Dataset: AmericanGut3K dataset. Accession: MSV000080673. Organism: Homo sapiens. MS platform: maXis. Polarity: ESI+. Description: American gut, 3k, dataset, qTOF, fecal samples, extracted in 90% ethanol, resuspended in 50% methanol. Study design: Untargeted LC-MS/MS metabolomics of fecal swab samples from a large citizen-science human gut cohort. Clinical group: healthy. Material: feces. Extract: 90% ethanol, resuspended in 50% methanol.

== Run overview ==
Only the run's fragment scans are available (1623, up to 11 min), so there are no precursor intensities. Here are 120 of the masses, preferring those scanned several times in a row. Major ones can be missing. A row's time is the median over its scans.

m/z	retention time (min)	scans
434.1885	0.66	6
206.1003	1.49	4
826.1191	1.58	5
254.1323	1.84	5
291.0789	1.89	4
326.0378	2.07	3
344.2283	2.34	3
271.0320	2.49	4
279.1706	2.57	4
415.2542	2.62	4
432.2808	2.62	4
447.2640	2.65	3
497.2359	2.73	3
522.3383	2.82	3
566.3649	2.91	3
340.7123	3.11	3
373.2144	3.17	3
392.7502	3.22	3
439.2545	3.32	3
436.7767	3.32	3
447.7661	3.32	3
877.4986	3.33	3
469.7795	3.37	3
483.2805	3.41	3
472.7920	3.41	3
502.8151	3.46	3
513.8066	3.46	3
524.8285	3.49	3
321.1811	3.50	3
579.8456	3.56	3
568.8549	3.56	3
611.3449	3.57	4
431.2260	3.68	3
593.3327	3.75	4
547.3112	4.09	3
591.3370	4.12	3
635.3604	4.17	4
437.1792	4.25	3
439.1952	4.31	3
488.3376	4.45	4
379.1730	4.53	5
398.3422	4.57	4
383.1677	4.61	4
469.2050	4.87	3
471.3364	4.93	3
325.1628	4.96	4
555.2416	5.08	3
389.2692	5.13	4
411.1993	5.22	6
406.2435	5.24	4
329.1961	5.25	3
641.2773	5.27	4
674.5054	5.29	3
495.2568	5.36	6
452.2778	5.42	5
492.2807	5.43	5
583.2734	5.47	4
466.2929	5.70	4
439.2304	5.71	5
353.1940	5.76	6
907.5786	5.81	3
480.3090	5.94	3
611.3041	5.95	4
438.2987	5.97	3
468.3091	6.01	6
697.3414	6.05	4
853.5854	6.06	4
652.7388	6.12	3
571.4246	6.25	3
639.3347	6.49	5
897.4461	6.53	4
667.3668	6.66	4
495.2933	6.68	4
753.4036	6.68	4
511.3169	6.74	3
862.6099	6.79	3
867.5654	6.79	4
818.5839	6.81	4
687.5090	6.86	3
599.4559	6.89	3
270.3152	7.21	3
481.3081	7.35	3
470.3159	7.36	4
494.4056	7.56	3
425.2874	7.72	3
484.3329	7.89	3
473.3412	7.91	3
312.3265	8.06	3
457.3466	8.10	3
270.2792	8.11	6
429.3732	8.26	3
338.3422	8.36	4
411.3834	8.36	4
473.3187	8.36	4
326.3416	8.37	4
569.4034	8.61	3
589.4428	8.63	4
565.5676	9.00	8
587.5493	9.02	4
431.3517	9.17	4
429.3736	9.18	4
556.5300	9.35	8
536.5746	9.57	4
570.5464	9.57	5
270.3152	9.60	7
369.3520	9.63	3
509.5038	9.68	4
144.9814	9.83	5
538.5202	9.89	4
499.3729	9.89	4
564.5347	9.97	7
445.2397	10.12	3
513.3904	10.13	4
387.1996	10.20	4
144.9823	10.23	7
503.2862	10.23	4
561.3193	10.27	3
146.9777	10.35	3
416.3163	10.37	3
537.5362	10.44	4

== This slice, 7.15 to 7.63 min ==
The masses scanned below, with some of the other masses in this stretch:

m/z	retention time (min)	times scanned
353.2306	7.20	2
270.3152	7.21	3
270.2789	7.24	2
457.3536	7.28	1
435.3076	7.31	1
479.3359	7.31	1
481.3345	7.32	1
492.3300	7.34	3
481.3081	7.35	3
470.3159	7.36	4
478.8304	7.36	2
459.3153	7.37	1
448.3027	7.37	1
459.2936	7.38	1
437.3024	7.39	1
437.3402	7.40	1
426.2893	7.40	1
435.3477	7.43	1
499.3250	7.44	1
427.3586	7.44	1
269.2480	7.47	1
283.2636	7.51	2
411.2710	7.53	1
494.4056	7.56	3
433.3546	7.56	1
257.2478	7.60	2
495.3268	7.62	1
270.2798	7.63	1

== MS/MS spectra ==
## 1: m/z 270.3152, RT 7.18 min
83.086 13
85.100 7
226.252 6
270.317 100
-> Composition C18H40N+; not identified further. Confidence 1.00.
Peak formulas, by exact mass: 270.317 C18H40N+ (precursor) | 226.252 C15H32N+ | 83.086 C6H11+

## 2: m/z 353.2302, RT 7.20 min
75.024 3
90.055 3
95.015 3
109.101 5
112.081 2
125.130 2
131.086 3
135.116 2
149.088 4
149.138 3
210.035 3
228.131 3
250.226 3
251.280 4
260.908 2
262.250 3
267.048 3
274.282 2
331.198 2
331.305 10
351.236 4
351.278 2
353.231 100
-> Best ion formula, uncertain: C18H34NaO5+. Another ion of the same compound would help confirm this.

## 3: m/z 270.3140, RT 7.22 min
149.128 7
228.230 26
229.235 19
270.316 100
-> Best ion formula, uncertain: C18H40N+.

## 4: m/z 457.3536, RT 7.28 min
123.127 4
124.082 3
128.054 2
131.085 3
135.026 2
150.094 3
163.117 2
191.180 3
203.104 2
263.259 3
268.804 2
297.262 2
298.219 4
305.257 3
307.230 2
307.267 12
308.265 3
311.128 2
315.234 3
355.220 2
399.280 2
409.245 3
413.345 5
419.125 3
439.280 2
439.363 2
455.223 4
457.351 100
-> Best ion formula, uncertain: C26H49O6+. This scan alone may not settle the call.

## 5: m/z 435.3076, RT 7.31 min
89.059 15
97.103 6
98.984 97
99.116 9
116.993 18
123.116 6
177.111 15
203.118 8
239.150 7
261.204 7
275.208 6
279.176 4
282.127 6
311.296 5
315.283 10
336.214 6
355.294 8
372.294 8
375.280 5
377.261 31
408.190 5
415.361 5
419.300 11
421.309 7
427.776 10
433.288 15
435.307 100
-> Best ion formula, uncertain: C24H44NaO5+. Another ion of the same compound would help confirm this. Confidence 0.70.
Peak formulas, by exact mass: 435.307 C24H44NaO5+ (precursor) | 355.294 C23H40NaO+ | 123.116 C9H15+ | 99.116 C7H15+

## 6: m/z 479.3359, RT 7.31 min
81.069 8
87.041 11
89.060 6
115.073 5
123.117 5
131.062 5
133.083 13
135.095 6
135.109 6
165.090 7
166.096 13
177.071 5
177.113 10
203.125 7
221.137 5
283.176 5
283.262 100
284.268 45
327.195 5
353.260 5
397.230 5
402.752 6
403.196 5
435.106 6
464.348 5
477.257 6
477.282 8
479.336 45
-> Best ion formula, uncertain: C31H44NO3+. The selected precursor is its M+1 isotope peak. Confidence 0.70.

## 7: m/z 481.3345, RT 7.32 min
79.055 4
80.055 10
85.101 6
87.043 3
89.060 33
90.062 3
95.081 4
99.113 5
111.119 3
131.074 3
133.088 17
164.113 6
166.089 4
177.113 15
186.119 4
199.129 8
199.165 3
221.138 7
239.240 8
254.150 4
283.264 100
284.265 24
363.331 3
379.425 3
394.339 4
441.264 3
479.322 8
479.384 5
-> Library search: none. Formula: undetermined. Small ions: 89.060 C4H9O2+, 85.101 C6H13+. Often a marker: 89.060 (polyethylene glycol unit); isomers are possible.

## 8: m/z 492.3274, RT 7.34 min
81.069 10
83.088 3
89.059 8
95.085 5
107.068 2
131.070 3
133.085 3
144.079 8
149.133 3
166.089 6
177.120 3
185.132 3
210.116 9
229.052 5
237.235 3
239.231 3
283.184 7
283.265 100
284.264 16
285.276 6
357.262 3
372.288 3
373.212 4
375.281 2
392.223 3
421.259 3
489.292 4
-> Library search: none. Formula: undetermined. Small ions: 95.085 C7H11+, 89.059 C4H9O2+, 81.069 C6H9+.

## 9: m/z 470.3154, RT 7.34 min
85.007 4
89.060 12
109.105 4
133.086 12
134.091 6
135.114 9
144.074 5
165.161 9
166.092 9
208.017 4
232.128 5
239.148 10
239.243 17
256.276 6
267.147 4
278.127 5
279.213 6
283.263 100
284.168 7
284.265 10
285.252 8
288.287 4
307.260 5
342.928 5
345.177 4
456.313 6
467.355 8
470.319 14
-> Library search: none. Formula: undetermined. Small ions: 133.086 C6H13O3+, 89.060 C4H9O2+.

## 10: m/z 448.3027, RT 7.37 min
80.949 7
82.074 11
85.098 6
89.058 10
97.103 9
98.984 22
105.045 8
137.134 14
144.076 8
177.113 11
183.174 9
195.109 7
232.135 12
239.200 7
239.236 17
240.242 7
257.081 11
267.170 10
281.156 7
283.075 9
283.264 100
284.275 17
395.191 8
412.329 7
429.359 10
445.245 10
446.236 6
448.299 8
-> Best ion formula, uncertain: C26H42NO5+. This scan alone may not settle the call. Confidence 0.84.
Peak formulas, by exact mass: 283.264 C18H35O2+ | 239.236 C16H31O+ | 239.200 C15H27O2+ | 183.174 C12H23O+

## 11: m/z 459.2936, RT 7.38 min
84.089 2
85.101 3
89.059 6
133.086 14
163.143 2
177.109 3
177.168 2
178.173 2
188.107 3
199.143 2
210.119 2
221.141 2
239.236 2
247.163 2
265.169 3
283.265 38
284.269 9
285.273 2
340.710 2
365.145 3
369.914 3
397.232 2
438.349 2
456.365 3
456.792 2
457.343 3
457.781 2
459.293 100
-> Best ion formula, uncertain: C24H43O8+. This scan alone may not settle the call.

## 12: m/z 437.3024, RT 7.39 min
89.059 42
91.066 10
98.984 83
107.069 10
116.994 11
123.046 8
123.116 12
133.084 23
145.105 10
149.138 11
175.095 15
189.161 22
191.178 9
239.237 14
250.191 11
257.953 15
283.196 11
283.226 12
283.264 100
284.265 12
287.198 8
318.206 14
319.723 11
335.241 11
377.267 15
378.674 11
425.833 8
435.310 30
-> Best ion formula, uncertain: C22H46O6P+. This scan alone may not settle the call. Confidence 0.81.
Peak formulas, by exact mass: 287.198 C19H27O2+ | 283.264 C18H35O2+ | 283.226 C17H31O3+ | 239.237 C16H31O+ | 191.178 C14H23+ | 123.116 C9H15+ | 98.984 H4O4P+
Possible structures for C22H45O6P [M+H]+ (probability): 22% 22-phosphonooxydocosanoic acid, O=C(O)CCCCCCCCCCCCCCCCCCCCCOP(=O)(O)O | 14% CC(C)(C)CCCCCCCCC(=O)C(O)C(C)(C)COP(=O)(O)OC(C)(C)C | 3% 2-(2-octadec-1-enoxyethoxy)ethyl dihydrogen phosphate, CCCCCCCCCCCCCCCCC=COCCOCCOP(=O)(O)O | 61% not listed

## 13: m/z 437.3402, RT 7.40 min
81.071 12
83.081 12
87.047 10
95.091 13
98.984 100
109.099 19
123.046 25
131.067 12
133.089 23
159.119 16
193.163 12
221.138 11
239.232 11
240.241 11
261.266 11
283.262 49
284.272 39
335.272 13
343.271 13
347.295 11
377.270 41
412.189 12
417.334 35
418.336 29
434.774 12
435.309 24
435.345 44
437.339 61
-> Best ion formula, uncertain: C30H45O2+. This scan alone may not settle the call.

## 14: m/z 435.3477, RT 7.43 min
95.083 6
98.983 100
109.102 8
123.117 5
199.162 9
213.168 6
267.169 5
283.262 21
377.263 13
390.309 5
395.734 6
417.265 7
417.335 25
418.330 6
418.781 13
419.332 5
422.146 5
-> Best ion formula, uncertain: C27H47O4+. Some main peaks are unassigned, so the spectrum may be mixed.

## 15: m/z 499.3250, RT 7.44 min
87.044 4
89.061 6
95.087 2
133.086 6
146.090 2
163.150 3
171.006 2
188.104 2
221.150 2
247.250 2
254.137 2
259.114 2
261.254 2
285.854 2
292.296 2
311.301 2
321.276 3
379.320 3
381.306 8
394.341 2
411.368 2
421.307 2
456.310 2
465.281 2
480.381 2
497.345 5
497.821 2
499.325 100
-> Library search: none. Formula: undetermined. Small ions: 133.086 C6H13O3+, 87.044 C4H7O2+. Often a marker: 133.086 (polyethylene glycol unit); isomers are possible.

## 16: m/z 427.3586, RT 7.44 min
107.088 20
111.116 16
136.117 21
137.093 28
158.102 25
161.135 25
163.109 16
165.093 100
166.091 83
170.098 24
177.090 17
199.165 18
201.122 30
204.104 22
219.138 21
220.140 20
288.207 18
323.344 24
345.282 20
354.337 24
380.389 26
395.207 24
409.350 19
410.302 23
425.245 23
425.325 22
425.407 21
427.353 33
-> Composition C29H47O2+; not identified further. This scan alone may not settle the call.

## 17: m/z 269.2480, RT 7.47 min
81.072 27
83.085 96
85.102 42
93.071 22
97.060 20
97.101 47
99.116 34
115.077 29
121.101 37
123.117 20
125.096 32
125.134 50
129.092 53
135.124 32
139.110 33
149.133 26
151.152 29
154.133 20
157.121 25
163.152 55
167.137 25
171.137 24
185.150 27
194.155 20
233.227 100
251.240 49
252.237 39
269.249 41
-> Composition C17H33O2+; not identified further. Some main peaks are unassigned, so the spectrum may be mixed.

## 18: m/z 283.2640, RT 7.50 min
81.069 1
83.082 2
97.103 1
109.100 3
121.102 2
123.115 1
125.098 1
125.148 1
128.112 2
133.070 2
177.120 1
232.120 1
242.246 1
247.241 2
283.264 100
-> Composition C18H35O2+; not identified further. May be an in-source fragment.

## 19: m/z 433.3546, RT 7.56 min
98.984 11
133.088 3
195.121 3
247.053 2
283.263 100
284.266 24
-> Likely 2-[2-[2-(2-hydroxyethoxy)ethoxy]ethoxy]ethyl hexadecanoate, CCCCCCCCCCCCCCCC(=O)OCCOCCOCCOCCO or a close isomer (C24H48O6, [M+H]+). Confidence 0.80.
Peak formulas, by exact mass: 283.263 C18H35O2+

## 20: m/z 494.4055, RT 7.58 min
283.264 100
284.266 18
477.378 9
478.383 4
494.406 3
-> Composition C26H56NO7+; not identified further. Some main peaks are unassigned, so the spectrum may be mixed.

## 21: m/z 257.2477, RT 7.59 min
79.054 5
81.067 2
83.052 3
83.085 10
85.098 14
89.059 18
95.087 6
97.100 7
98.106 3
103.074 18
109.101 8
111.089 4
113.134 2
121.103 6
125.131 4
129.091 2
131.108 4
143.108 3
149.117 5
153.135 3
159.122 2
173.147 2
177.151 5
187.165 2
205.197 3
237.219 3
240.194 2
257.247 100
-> Composition C16H33O2+; not identified further.

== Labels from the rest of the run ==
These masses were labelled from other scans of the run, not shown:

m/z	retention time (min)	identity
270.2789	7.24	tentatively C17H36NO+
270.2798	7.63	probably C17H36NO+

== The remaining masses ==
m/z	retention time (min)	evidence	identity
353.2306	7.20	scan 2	tentatively C18H34NaO5+
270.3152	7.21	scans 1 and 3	C18H40N+
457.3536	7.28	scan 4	tentatively C26H49O6+
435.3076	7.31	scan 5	tentatively C24H44NaO5+
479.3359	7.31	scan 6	perhaps an isotope peak of C31H44NO3+
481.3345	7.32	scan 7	unknown
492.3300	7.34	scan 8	unknown
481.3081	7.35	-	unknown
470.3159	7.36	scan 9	unknown
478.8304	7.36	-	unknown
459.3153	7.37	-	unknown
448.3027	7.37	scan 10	tentatively C26H42NO5+
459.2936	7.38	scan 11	tentatively C24H43O8+
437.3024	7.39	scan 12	tentatively C22H46O6P+
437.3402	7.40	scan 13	tentatively C30H45O2+
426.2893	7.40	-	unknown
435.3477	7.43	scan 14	tentatively C27H47O4+ (the spectrum may be mixed)
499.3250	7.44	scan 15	unknown
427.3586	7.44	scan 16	probably C29H47O2+
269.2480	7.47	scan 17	probably C17H33O2+ (the spectrum may be mixed)
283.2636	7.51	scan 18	probably C18H35O2+
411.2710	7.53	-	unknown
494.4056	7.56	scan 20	probably C26H56NO7+ (the spectrum may be mixed)
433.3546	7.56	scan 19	likely 2-[2-[2-(2-hydroxyethoxy)ethoxy]ethoxy]ethyl hexadecanoate or an isomer, C24H48O6 [M+H]+, usually a lab contaminant
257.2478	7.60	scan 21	probably C16H33O2+
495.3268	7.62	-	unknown